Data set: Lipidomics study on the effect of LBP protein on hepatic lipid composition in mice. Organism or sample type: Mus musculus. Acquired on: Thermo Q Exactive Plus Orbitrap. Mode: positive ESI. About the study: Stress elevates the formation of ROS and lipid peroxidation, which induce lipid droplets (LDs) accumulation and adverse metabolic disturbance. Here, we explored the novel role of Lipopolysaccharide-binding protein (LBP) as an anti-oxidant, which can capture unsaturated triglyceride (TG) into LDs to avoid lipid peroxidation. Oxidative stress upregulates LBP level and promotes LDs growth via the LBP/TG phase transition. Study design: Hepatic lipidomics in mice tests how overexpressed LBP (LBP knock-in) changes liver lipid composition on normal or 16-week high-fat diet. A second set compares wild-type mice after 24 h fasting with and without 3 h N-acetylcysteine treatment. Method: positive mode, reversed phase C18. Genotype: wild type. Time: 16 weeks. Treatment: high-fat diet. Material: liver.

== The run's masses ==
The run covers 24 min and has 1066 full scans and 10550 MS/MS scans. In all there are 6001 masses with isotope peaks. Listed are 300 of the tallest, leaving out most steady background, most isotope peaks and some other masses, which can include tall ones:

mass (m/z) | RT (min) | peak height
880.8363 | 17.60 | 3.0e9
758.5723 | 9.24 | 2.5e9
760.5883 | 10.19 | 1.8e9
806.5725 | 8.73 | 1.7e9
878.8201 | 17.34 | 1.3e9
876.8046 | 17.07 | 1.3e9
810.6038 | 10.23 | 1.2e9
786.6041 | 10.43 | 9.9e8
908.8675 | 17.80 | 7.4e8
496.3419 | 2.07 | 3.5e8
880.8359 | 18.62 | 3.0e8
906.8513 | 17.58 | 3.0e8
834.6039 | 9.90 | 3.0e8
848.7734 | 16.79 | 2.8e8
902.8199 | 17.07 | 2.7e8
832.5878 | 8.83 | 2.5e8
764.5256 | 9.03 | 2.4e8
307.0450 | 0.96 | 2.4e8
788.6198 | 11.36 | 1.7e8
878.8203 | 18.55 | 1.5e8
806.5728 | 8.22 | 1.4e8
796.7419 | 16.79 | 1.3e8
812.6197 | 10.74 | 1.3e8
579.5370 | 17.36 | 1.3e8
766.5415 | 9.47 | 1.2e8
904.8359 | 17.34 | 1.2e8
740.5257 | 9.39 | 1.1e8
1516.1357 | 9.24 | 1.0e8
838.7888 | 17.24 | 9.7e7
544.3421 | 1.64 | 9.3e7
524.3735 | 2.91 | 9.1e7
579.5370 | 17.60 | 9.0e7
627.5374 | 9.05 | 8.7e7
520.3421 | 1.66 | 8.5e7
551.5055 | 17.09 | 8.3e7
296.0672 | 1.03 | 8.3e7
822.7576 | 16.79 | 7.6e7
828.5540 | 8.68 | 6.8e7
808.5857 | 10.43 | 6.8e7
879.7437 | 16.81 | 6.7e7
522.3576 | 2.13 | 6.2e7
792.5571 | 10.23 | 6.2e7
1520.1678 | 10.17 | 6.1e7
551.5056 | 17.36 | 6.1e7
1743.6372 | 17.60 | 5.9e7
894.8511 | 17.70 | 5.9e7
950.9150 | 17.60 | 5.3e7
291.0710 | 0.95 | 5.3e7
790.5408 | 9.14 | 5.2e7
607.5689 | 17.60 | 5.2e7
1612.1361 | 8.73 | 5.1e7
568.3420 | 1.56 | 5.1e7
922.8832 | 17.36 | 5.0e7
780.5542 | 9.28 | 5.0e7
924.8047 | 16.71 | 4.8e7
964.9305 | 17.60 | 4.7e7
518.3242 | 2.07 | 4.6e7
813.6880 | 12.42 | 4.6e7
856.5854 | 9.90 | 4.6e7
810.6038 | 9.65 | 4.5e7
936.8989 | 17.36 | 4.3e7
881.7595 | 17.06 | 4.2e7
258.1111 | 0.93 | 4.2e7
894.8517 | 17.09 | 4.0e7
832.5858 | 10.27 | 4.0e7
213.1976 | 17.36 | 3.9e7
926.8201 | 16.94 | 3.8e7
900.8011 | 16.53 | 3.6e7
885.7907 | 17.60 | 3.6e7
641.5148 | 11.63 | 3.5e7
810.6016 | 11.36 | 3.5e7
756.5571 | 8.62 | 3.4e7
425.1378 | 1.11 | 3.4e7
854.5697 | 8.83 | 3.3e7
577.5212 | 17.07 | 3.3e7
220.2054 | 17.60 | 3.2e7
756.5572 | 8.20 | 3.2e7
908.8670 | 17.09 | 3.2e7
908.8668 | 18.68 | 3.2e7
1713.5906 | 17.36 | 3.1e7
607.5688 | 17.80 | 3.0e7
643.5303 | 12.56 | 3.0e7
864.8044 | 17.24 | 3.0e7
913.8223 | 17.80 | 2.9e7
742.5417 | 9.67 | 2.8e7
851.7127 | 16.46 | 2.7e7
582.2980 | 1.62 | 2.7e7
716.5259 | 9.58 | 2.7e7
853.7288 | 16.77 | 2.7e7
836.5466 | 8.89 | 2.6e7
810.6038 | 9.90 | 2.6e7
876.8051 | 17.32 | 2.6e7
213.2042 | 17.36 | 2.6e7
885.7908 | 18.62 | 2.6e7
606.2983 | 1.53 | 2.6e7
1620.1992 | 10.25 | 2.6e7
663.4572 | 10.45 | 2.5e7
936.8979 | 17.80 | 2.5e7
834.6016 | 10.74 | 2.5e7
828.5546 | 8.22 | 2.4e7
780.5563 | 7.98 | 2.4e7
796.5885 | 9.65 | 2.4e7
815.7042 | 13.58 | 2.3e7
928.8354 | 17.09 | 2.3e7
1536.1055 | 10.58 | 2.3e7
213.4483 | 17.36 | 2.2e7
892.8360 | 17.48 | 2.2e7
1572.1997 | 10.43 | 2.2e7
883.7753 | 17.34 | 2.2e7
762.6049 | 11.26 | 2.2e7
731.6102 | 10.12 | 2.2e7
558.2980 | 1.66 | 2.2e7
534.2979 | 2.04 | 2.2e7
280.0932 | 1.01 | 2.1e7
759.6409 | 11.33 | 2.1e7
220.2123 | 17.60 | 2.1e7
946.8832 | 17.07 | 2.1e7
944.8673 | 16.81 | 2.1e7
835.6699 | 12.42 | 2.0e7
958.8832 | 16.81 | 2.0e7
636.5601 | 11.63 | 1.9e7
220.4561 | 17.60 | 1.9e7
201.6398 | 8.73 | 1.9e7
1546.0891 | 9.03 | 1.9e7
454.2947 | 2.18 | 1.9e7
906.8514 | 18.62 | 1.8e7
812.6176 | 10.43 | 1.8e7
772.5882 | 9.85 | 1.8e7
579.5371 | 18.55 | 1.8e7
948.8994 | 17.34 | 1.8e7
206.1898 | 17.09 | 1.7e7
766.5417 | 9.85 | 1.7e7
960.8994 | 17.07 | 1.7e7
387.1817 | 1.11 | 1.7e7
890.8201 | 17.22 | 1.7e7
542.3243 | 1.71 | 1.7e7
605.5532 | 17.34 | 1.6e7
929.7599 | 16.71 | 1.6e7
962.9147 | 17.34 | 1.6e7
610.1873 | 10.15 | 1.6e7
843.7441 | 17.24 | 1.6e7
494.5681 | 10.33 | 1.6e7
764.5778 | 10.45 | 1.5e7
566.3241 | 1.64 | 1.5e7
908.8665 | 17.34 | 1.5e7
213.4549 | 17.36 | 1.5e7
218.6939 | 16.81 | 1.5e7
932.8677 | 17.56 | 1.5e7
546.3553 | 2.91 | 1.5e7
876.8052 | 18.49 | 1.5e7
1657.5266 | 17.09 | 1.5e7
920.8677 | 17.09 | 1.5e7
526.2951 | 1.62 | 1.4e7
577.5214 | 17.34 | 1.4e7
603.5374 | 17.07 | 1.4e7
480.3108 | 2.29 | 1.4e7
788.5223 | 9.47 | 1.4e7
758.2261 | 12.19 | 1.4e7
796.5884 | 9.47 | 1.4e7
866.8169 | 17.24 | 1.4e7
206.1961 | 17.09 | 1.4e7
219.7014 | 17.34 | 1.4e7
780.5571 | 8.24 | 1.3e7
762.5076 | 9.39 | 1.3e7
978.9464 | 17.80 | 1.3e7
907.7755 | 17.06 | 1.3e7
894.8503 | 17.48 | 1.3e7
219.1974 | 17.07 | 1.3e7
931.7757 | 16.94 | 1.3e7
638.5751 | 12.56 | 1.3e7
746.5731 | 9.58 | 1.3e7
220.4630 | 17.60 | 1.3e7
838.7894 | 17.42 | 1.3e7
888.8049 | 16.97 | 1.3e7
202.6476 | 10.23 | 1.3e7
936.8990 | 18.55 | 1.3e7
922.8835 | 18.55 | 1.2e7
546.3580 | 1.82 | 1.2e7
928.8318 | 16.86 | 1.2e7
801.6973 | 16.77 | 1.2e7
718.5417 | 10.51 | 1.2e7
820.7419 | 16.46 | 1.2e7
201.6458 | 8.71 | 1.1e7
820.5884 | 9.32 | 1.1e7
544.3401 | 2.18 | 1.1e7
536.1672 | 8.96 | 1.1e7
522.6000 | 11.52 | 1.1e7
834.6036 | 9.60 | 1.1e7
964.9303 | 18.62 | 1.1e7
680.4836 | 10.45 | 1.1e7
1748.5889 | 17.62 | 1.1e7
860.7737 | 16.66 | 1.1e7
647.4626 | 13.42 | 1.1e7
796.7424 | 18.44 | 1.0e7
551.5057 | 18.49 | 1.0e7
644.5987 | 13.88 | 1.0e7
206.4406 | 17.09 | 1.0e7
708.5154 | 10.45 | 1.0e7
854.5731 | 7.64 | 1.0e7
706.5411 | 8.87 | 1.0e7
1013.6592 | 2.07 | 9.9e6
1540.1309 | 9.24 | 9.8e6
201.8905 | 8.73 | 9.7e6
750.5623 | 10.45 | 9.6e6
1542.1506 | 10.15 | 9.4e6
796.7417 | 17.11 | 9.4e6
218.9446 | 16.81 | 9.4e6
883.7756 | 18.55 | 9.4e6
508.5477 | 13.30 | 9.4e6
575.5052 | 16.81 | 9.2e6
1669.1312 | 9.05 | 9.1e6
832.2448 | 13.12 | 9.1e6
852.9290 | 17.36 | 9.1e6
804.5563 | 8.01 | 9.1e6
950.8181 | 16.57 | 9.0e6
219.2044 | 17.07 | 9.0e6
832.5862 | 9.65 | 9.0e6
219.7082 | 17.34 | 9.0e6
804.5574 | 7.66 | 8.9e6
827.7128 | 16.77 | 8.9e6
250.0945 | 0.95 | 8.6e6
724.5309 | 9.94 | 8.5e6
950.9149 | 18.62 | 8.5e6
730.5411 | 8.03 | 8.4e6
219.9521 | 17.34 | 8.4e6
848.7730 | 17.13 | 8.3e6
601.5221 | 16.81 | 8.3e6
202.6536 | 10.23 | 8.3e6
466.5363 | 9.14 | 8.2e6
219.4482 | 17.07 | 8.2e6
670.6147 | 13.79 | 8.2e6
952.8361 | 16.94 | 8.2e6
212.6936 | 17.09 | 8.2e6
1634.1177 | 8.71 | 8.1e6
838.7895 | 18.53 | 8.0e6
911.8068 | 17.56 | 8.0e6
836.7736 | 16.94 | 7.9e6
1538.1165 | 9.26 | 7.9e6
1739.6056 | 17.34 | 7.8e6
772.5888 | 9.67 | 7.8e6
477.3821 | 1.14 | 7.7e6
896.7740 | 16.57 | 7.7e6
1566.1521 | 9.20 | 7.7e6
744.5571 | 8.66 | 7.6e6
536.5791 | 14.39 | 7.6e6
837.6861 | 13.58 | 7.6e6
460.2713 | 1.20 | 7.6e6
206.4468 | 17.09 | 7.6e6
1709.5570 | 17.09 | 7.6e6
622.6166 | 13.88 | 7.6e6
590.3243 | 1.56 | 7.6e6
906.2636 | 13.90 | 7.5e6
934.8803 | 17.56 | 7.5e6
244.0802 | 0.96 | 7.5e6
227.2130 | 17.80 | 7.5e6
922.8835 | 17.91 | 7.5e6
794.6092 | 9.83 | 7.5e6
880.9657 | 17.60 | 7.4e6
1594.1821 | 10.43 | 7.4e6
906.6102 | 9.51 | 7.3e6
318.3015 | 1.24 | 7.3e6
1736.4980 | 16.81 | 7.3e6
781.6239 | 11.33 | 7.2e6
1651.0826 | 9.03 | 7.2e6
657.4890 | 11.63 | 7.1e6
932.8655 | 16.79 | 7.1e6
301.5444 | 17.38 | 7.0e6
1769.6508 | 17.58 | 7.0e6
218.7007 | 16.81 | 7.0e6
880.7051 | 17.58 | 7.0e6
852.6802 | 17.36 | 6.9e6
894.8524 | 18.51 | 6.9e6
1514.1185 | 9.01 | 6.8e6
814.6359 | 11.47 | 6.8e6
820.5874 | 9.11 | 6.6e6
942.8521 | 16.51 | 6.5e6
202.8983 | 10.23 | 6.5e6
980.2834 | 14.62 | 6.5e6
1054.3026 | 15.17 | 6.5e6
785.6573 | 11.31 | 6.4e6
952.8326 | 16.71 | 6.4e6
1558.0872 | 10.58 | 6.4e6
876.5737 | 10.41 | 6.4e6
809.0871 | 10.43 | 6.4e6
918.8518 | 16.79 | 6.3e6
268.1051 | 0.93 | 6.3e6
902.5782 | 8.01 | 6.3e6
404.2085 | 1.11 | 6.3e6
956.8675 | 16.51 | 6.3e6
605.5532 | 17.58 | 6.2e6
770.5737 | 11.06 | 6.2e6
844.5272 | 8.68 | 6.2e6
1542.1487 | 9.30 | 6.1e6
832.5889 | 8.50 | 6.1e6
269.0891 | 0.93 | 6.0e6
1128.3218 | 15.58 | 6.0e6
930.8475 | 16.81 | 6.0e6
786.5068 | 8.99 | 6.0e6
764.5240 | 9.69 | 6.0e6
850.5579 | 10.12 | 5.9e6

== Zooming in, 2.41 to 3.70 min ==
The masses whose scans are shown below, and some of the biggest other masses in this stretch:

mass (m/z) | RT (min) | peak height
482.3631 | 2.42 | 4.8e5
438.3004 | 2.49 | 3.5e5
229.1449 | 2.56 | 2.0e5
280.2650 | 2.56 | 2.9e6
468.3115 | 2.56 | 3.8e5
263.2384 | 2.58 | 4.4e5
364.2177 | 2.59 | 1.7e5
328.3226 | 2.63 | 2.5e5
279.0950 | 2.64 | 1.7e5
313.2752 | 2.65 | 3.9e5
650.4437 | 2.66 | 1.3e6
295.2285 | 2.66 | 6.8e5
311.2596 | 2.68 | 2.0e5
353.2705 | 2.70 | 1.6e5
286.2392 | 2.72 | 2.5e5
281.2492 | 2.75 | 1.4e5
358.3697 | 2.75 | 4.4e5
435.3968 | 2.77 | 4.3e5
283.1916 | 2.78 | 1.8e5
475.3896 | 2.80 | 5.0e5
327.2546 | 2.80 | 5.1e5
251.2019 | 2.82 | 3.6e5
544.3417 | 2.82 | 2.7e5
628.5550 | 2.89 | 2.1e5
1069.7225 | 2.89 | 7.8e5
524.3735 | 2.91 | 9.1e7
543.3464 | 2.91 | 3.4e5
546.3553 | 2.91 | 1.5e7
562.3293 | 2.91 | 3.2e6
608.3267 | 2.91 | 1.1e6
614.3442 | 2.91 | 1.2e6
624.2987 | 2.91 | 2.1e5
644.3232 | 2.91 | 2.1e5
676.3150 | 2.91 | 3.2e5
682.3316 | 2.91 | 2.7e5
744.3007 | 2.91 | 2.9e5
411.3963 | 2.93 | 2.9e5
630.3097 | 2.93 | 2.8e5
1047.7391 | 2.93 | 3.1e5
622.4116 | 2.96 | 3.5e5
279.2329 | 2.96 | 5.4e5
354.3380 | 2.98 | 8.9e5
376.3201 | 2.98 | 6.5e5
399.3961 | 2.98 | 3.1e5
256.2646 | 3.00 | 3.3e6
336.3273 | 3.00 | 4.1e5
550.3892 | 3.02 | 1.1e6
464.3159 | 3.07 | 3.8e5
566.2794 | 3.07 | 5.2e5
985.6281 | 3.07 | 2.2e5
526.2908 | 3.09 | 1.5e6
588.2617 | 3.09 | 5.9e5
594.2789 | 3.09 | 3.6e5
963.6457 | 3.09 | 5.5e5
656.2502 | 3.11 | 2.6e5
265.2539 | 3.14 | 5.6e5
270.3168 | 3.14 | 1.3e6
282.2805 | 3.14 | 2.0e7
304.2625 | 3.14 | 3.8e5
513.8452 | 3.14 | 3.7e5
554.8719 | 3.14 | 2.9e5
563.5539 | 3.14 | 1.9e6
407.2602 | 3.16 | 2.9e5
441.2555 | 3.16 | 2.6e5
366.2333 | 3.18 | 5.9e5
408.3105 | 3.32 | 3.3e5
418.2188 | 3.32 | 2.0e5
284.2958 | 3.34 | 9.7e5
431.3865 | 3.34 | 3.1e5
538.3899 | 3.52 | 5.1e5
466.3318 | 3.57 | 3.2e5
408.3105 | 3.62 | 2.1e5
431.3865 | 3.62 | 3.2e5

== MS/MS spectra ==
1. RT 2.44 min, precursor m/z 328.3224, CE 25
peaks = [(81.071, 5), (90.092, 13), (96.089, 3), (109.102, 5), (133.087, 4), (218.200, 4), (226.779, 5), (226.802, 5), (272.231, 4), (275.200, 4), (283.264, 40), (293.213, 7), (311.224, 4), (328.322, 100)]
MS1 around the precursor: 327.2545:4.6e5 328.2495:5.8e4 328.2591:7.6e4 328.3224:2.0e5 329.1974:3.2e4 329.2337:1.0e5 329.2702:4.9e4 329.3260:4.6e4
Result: Tentative composition C20H42NO2+. The call may need more than this one scan. The spectrum may be mixed.
Structure candidates for C20H41NO2 [M+H]+, most likely first: 2-(dimethylamino)ethyl hexadecanoate, CCCCCCCCCCCCCCCC(=O)OCCN(C)C: 0.18 | 1-(dimethylamino)ethyl hexadecanoate, CCCCCCCCCCCCCCCC(=O)OC(C)N(C)C: 0.05 | N-ethyl-N-(2-hydroxyethyl)hexadecanamide, CCCCCCCCCCCCCCCC(=O)N(CC)CCO: 0.04 | other: 0.73
Assigned peaks: 81.071 C6H9+ | 90.092 C4H12NO+ | 109.102 C8H13+ | 283.264 C18H35O2+ (loss of C2H7N) | 328.322 C20H42NO2+ precursor

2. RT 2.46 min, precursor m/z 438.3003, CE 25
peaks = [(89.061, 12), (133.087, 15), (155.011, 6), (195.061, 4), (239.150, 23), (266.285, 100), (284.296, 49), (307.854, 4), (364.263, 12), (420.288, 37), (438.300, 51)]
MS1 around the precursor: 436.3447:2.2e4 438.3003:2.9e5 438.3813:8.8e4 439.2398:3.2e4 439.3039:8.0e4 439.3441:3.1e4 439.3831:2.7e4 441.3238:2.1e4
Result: The ion is C21H45NO6P+.

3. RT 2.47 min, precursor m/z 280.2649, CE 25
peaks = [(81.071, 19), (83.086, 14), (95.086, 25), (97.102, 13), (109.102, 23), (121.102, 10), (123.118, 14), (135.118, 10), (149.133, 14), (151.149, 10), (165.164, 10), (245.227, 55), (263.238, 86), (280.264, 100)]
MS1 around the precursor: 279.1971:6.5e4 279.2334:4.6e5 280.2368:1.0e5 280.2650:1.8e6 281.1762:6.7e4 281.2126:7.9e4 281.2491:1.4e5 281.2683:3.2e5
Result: The ion is C18H34NO+.
Assigned peaks: 81.071 C6H9+ (loss of C12H25NO) | 83.086 C6H11+ (loss of C12H23NO) | 95.086 C7H11+ (loss of C11H23NO) | 97.102 C7H13+ (loss of C11H21NO) | 109.102 C8H13+ (loss of C10H21NO) | 121.102 C9H13+ (loss of C9H21NO) | 123.118 C9H15+ (loss of C9H19NO) | 135.118 C10H15+ (loss of C8H19NO) | 149.133 C11H17+ (loss of C7H17NO) | 151.149 C11H19+ (loss of C7H15NO) | 165.164 C12H21+ (loss of C6H13NO) | 280.264 C18H34NO+ precursor

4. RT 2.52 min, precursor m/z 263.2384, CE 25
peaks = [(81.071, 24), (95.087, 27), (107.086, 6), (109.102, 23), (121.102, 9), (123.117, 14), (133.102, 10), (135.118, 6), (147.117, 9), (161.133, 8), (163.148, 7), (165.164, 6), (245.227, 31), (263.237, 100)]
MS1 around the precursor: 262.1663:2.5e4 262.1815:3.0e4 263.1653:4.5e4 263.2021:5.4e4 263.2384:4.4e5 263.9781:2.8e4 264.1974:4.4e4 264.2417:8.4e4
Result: Low-mass fragments fit 135.118 C10H15+, 133.102 C10H13+, 123.117 C9H15+, 121.102 C9H13+, 109.102 C8H13+, 107.086 C8H11+, 95.087 C7H11+, 81.071 C6H9+.

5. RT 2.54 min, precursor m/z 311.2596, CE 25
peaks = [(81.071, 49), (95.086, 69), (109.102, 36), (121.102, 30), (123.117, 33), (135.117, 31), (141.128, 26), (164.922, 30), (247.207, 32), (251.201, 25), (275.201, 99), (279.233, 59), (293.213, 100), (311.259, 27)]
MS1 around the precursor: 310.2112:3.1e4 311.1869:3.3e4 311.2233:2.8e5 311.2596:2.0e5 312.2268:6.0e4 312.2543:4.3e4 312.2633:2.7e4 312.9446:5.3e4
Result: The ion is C19H35O3+. This scan alone may not settle the call. The spectrum may be mixed.
Assigned peaks: 81.071 C6H9+ | 95.086 C7H11+ | 109.102 C8H13+ | 121.102 C9H13+ (loss of C10H22O3) | 123.117 C9H15+ (loss of C10H20O3) | 135.117 C10H15+ (loss of C9H20O3) | 141.128 C9H17O+ (loss of C10H18O2) | 247.207 C17H27O+ | 311.259 C19H35O3+ precursor

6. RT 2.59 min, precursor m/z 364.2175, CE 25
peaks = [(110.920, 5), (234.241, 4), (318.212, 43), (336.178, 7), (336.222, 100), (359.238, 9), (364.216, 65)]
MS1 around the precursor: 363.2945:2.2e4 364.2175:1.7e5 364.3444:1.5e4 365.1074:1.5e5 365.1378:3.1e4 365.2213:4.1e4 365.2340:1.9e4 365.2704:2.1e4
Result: Losses from the precursor: CH2O2 to 318.212. Candidate ion formulas, none certain: C17H34NO5S+ 0.55. Top candidate: [M+H]+ of C17H33NO5S. Under C17H34NO5S+: peaks explained: 336.222 C16H34NO4S+, 318.212 C16H32NO3S+.

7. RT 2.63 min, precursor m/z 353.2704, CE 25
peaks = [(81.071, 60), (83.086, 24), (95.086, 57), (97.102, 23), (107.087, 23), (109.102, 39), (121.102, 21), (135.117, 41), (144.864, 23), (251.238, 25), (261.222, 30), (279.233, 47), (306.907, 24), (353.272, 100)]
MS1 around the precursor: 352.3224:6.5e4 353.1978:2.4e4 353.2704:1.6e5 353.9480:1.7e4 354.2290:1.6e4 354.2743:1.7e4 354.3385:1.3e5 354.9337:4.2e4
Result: A weak lead: MG 18:3, C21H36O4, [M+H]+.
Assigned peaks: 81.071 C6H9+ | 83.086 C6H11+ | 95.086 C7H11+ | 97.102 C7H13+ | 107.087 C8H11+ | 109.102 C8H13+ | 121.102 C9H13+ | 135.117 C10H15+ | 251.238 C17H31O+ (loss of C4H6O3) | 279.233 C18H31O2+ (loss of C3H6O2) | 353.272 C21H37O4+ precursor

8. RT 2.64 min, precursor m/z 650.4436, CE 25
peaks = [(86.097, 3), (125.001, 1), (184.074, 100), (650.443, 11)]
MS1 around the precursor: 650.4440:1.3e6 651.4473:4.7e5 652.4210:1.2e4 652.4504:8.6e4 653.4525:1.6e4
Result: A weak lead: PC 25:1;O, C33H64NO9P, [M+H]+.
Assigned peaks: 184.074 C5H15NO4P+ | 650.443 C33H65NO9P+ precursor

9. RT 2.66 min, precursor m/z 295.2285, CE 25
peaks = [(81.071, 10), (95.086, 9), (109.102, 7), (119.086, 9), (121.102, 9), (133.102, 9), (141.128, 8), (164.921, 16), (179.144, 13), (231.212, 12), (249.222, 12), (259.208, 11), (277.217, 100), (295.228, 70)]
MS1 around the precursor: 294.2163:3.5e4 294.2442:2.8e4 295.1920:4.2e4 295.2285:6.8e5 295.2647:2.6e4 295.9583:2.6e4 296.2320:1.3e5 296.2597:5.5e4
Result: The ion is C18H31O3+.

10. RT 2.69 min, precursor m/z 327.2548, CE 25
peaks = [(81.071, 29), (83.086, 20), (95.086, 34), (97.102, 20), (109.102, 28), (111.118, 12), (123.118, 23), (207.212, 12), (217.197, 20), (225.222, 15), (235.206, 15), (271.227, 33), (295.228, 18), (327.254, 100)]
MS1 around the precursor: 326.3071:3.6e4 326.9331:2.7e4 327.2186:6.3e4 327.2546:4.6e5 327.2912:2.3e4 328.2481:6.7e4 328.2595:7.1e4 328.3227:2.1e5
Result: The ion is C19H35O4+. This scan alone may not settle the call.
Assigned peaks: 81.071 C6H9+ | 83.086 C6H11+ | 95.086 C7H11+ | 97.102 C7H13+ | 109.102 C8H13+ | 111.118 C8H15+ | 123.118 C9H15+ | 207.212 C15H27+ (loss of C4H8O4) | 217.197 C16H25+ | 225.222 C15H29O+ (loss of C4H6O3) | 327.254 C19H35O4+ precursor

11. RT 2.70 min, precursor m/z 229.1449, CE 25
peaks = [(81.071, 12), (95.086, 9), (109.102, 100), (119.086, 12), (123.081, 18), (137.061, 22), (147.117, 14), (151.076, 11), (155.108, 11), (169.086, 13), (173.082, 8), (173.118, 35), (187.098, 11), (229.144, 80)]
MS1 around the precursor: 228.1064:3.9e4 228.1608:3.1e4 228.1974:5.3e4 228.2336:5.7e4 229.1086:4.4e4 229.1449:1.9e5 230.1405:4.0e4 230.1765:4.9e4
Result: Likely formula C12H20O4 ([M+H]+, ion C12H21O4+).
Assigned peaks: 81.071 C6H9+ (loss of C6H12O4) | 95.086 C7H11+ (loss of C5H10O4) | 109.102 C8H13+ (loss of C4H8O4) | 119.086 C9H11+ | 123.081 C8H11O+ (loss of C4H10O3) | 147.117 C11H15+ | 151.076 C9H11O2+ | 155.108 C9H15O2+ (loss of C3H6O2) | 173.082 C8H13O4+ (loss of C4H8) | 173.118 C9H17O3+ (loss of C3H4O) | 187.098 C9H15O4+ (loss of C3H6) | 229.144 C12H21O4+ precursor

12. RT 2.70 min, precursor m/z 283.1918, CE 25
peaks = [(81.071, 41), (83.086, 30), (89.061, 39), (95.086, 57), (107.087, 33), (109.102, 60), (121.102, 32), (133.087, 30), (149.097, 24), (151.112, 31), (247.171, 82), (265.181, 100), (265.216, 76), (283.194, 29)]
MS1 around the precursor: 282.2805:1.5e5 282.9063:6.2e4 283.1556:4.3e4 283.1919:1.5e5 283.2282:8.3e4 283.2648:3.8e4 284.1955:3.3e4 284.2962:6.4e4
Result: Likely formula C16H26O4 ([M+H]+, ion C16H27O4+). The spectrum may be mixed.
Assigned peaks: 81.071 C6H9+ | 83.086 C6H11+ | 95.086 C7H11+ (loss of C9H16O4) | 107.087 C8H11+ (loss of C8H16O4) | 109.102 C8H13+ (loss of C8H14O4) | 121.102 C9H13+ (loss of C7H14O4) | 149.097 C10H13O+ (loss of C6H14O3) | 151.112 C10H15O+ (loss of C6H12O3) | 247.171 C16H23O2+ (loss of 2 H2O) | 283.194 C16H27O4+ precursor

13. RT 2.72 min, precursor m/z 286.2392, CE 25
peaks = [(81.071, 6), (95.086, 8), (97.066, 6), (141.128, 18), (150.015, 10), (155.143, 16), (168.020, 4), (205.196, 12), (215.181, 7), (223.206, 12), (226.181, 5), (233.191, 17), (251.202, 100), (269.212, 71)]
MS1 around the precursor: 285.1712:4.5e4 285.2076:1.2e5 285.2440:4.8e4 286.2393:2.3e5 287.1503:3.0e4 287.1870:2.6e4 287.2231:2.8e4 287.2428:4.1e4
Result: Likely formula C16H28O3 ([M+NH4]+, ion C16H32NO3+).
Assigned peaks: 81.071 C6H9+ | 95.086 C7H11+ (loss of C9H21NO3) | 97.066 C6H9O+ (loss of C10H23NO2) | 141.128 C9H17O+ (loss of C7H15NO2) | 155.143 C10H19O+ (loss of C6H13NO2) | 205.196 C15H25+ | 215.181 C16H23+ | 226.181 C13H24NO2+ (loss of C3H8O) | 233.191 C16H25O+ (loss of 2 H2O + NH3) | 251.202 C16H27O2+ (loss of H2O + NH3) | 269.212 C16H29O3+ (loss of NH3)

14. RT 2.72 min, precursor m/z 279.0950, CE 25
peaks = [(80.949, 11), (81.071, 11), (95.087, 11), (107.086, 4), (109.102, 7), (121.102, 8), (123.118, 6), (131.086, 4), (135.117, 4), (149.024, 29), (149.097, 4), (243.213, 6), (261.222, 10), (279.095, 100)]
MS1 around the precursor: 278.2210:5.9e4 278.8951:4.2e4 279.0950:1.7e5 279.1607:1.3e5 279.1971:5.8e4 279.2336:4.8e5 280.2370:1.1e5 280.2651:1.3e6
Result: Low-mass fragments fit 95.087 C7H11+, 81.071 C6H9+. The spectrum may be mixed.

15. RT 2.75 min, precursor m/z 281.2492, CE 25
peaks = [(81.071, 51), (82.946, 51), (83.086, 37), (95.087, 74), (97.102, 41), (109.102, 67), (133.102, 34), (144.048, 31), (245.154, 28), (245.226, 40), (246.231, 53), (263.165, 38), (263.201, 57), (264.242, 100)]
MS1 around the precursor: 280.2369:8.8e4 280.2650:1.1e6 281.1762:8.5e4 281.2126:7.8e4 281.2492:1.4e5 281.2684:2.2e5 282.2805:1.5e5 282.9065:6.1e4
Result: The ion is C18H33O2+. The spectrum may be mixed.

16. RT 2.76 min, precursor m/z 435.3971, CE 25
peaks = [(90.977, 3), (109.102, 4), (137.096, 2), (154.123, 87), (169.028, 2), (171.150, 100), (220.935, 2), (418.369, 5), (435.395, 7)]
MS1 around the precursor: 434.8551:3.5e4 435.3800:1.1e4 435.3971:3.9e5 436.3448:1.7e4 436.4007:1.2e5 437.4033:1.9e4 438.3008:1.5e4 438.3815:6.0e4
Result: The ion is C27H51N2O2+.
Assigned peaks: 154.123 C9H16NO+ | 171.150 C9H19N2O+ | 435.395 C27H51N2O2+ precursor

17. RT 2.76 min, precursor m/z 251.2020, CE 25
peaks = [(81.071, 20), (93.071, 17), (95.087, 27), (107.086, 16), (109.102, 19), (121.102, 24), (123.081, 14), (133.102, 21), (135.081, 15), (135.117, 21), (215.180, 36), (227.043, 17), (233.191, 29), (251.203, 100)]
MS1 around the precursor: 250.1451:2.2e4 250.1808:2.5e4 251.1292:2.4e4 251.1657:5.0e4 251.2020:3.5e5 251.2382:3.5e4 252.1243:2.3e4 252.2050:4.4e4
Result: The ion is C16H27O2+.
Assigned peaks: 81.071 C6H9+ (loss of C10H18O2) | 93.071 C7H9+ (loss of C9H18O2) | 95.087 C7H11+ (loss of C9H16O2) | 107.086 C8H11+ (loss of C8H16O2) | 109.102 C8H13+ (loss of C8H14O2) | 121.102 C9H13+ (loss of C7H14O2) | 123.081 C8H11O+ (loss of C8H16O) | 133.102 C10H13+ (loss of C6H14O2) | 135.081 C9H11O+ (loss of C7H16O) | 135.117 C10H15+ (loss of C6H12O2) | 233.191 C16H25O+ (loss of H2O) | 251.203 C16H27O2+ precursor

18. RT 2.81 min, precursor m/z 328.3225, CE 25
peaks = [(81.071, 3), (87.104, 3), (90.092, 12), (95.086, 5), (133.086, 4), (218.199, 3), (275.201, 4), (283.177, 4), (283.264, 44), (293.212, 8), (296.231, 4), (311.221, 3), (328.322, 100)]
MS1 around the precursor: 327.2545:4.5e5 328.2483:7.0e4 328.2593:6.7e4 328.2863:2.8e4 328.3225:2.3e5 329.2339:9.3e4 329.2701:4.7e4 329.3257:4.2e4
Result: The ion is C20H42NO2+.

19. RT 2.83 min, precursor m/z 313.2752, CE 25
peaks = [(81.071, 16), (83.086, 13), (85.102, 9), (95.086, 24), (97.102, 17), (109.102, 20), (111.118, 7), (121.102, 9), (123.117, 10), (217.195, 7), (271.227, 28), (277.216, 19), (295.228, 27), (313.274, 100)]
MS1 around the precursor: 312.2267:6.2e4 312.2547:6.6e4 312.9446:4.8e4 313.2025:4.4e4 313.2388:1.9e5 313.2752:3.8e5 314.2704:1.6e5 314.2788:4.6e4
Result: The ion is C19H37O3+. Possibly formed in the source.
Assigned peaks: 81.071 C6H9+ | 83.086 C6H11+ | 85.102 C6H13+ | 95.086 C7H11+ | 97.102 C7H13+ | 109.102 C8H13+ | 111.118 C8H15+ | 121.102 C9H13+ | 123.117 C9H15+ (loss of C10H22O3) | 313.274 C19H37O3+ precursor

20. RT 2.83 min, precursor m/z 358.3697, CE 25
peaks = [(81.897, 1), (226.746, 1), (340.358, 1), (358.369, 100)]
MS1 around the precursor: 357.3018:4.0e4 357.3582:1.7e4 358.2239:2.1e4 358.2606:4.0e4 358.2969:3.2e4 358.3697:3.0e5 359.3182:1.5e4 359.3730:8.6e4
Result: Tentative composition C22H48NO2+.

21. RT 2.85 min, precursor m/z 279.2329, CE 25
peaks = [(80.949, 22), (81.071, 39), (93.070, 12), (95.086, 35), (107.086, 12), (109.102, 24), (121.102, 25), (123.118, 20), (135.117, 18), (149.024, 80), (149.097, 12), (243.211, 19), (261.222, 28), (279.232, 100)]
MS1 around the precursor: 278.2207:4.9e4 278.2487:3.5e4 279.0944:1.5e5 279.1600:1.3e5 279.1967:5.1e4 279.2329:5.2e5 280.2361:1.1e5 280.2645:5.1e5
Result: The ion is C18H31O2+. Class: Fatty Acyls.
Assigned peaks: 81.071 C6H9+ (loss of C12H22O2) | 93.070 C7H9+ (loss of C11H22O2) | 95.086 C7H11+ (loss of C11H20O2) | 107.086 C8H11+ (loss of C10H20O2) | 109.102 C8H13+ (loss of C10H18O2) | 121.102 C9H13+ (loss of C9H18O2) | 123.118 C9H15+ (loss of C9H16O2) | 135.117 C10H15+ (loss of C8H16O2) | 149.097 C10H13O+ (loss of C8H18O) | 279.232 C18H31O2+ precursor

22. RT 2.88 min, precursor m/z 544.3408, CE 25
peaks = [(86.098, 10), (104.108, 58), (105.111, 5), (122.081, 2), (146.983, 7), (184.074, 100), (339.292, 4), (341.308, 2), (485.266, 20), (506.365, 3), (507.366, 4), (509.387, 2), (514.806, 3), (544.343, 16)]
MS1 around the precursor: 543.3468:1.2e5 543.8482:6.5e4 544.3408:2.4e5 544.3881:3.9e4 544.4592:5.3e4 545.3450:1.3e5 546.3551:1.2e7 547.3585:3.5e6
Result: A weak lead: LPC 20:4, C28H50NO7P, [M+H]+.
Assigned peaks: 86.098 C5H12N+ | 104.108 C5H14NO+ | 184.074 C5H15NO4P+ | 544.343 C28H51NO7P+ precursor

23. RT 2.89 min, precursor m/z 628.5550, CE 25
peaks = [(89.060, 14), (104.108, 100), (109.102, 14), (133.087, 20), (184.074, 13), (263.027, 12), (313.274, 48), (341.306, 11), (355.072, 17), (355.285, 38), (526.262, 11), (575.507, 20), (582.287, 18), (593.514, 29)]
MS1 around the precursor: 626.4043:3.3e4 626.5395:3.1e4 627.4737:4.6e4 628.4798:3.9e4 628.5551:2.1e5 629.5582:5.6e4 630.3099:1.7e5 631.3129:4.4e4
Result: Tentative composition C37H74NO6+. This scan alone may not settle the call.

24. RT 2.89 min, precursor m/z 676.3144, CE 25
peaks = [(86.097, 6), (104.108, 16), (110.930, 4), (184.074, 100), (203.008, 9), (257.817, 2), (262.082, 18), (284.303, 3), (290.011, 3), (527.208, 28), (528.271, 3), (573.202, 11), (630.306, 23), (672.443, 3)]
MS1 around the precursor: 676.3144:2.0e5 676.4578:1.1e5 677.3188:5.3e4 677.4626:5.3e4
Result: Low-mass fragments fit 104.108 C5H14NO+, 86.097 C5H12N+.

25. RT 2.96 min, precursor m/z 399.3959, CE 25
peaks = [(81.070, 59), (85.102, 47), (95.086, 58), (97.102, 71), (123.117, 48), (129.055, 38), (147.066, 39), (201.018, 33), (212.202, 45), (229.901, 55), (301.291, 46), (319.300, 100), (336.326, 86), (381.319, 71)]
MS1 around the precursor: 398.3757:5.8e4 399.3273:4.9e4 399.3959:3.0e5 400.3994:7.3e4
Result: Tentative composition C24H51N2O2+. Another ion of the same compound would help confirm this.

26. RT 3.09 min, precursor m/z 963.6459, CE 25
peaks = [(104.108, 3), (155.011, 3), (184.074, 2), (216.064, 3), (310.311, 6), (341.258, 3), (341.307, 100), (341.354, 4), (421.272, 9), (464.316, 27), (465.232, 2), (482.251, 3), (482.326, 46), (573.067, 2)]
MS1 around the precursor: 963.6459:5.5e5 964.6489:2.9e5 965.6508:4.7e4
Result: The ion is C46H97N2O14P2+. Class: Glycerophospholipids.
Assigned peaks: 341.307 C21H41O3+ | 421.272 C23H37N2O5+ | 464.316 C23H47NO6P+

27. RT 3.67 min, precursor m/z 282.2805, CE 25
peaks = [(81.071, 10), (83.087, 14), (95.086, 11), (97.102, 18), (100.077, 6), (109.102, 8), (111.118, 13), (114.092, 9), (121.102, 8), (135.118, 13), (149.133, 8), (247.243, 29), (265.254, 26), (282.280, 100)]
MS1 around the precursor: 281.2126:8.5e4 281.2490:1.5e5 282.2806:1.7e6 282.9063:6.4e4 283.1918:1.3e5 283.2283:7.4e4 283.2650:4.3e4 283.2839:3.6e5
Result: A weak lead: FA 18:1 amide, C18H35NO, [M+H]+.
Assigned peaks: 81.071 C6H9+ | 83.087 C6H11+ (loss of C12H25NO) | 95.086 C7H11+ (loss of C11H25NO) | 97.102 C7H13+ (loss of C11H23NO) | 100.077 C5H10NO+ (loss of C13H26) | 109.102 C8H13+ (loss of C10H23NO) | 111.118 C8H15+ (loss of C10H21NO) | 114.092 C6H12NO+ (loss of C12H24) | 121.102 C9H13+ | 135.118 C10H15+ | 149.133 C11H17+ | 247.243 C18H31+ (loss of H2O + NH3) | 282.280 C18H36NO+ precursor

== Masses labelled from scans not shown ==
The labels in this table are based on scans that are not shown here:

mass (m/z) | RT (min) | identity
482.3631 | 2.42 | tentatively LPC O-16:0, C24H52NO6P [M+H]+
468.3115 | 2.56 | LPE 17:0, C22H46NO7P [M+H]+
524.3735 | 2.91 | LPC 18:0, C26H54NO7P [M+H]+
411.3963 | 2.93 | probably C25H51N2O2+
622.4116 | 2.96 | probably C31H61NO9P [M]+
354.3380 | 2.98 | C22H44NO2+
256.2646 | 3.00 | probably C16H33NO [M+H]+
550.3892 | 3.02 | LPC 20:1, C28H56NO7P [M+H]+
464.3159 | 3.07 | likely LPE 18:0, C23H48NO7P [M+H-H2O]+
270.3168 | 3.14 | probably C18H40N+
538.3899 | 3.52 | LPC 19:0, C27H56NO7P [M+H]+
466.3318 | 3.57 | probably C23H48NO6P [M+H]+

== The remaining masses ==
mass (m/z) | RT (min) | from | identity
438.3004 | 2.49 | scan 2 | probably C21H45NO6P+
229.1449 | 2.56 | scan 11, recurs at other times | probably C12H20O4 [M+H]+ (perhaps background, or a peak's tail)
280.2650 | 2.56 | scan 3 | C18H34NO+
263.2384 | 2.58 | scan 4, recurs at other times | not assigned (perhaps background, or a peak's tail)
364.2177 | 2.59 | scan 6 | not assigned
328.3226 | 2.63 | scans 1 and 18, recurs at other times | tentatively C20H42NO2+ (the spectrum may be mixed) (perhaps background, or a peak's tail)
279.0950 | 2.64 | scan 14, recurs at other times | not assigned (perhaps background, or a peak's tail)
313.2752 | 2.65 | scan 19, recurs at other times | C19H37O3+ (perhaps background, or a peak's tail)
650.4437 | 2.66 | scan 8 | tentatively PC 25:1;O, C33H64NO9P [M+H]+
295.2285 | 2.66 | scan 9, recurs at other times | probably C18H31O3+ (perhaps background, or a peak's tail)
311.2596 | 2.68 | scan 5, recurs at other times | probably C19H35O3+ (the spectrum may be mixed) (perhaps background, or a peak's tail)
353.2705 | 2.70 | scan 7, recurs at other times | tentatively MG 18:3, C21H36O4 [M+H]+ (perhaps background, or a peak's tail)
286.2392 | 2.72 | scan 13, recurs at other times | probably C16H28O3 [M+NH4]+ (perhaps background, or a peak's tail)
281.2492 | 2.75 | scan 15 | probably C18H33O2+ (the spectrum may be mixed)
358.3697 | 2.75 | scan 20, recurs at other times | tentatively C22H48NO2+ (perhaps background, or a peak's tail)
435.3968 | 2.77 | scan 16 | C27H51N2O2+
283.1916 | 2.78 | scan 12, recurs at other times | probably C16H26O4 [M+H]+ (the spectrum may be mixed) (perhaps background, or a peak's tail)
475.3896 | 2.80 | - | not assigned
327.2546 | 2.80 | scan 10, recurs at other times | probably C19H35O4+ (perhaps background, or a peak's tail)
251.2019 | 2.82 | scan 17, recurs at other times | C16H27O2+ (perhaps background, or a peak's tail)
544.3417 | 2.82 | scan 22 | tentatively LPC 20:4, C28H50NO7P [M+H]+
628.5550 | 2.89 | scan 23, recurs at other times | tentatively C37H74NO6+ (perhaps background, or a peak's tail)
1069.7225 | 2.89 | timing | probably [2M+Na]+ of the molecule that gives 524.3735 (LPC 18:0)
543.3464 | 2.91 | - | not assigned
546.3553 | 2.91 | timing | probably [M+Na]+ of the molecule that gives 524.3735 (LPC 18:0)
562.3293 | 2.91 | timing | probably [M+K]+ of the molecule that gives 524.3735 (LPC 18:0)
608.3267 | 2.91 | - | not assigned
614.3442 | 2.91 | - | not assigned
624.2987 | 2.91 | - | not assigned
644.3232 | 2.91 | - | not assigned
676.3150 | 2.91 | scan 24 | not assigned
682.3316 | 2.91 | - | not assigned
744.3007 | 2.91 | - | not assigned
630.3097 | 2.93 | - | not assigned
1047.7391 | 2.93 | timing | probably [2M+H]+ of the molecule that gives 524.3735 (LPC 18:0)
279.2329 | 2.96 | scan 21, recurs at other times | C18H31O2+ (perhaps background, or a peak's tail)
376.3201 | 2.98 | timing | probably [M+Na]+ of the molecule that gives 354.3380 (C22H43NO2)
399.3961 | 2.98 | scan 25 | tentatively C24H51N2O2+
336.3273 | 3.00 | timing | probably [M+H-H2O]+ of the molecule that gives 354.3380 (C22H43NO2)
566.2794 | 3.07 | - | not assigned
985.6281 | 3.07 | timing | probably [2M+Na]+ of the molecule that gives 464.3159 (likely LPE 18:0)
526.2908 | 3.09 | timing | probably [M+2Na-H]+ of the molecule that gives 464.3159 (likely LPE 18:0)
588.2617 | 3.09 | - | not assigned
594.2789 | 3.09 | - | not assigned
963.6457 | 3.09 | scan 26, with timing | probably [2M+H]+ of the molecule that gives 464.3159 (likely LPE 18:0)
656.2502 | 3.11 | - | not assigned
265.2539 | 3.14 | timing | probably [M+H-NH3]+ of the molecule that gives 282.2805 (tentatively FA 18:1 amide), usually a lab contaminant
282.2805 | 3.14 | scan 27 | tentatively FA 18:1 amide, C18H35NO [M+H]+, usually a lab contaminant
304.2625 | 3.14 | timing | probably [M+Na]+ of the molecule that gives 282.2805 (tentatively FA 18:1 amide), usually a lab contaminant
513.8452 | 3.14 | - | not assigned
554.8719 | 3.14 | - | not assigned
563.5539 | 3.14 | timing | probably [2M+H]+ of the molecule that gives 282.2805 (tentatively FA 18:1 amide), usually a lab contaminant
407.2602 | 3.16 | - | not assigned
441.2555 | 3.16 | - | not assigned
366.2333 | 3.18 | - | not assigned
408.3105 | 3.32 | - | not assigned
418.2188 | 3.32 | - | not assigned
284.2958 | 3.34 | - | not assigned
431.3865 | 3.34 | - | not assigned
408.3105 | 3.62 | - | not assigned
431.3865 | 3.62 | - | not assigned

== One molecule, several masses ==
- At 2.91 min, 5 masses probably come from one molecule, LPC 18:0 (C26H54NO7P): 524.3735 [M+H]+, 546.3553 [M+Na]+, 562.3293 [M+K]+, 1047.7391 [2M+H]+ and 1069.7225 [2M+Na]+.
- At 2.98 min, 3 masses probably come from one molecule, C22H43NO2: 354.3380 [M+H]+, 376.3201 [M+Na]+ and 336.3273 [M+H-H2O]+.
- At 3.07 min, 4 masses probably come from one molecule, likely LPE 18:0 (C23H48NO7P): 464.3159 [M+H-H2O]+, 526.2908 [M+2Na-H]+, 963.6457 [2M+H]+ and 985.6281 [2M+Na]+.
- At 3.14 min, 4 masses probably come from one molecule, tentatively FA 18:1 amide (C18H35NO), usually a lab contaminant: 282.2805 [M+H]+, 304.2625 [M+Na]+, 563.5539 [2M+H]+ and 265.2539 [M+H-NH3]+.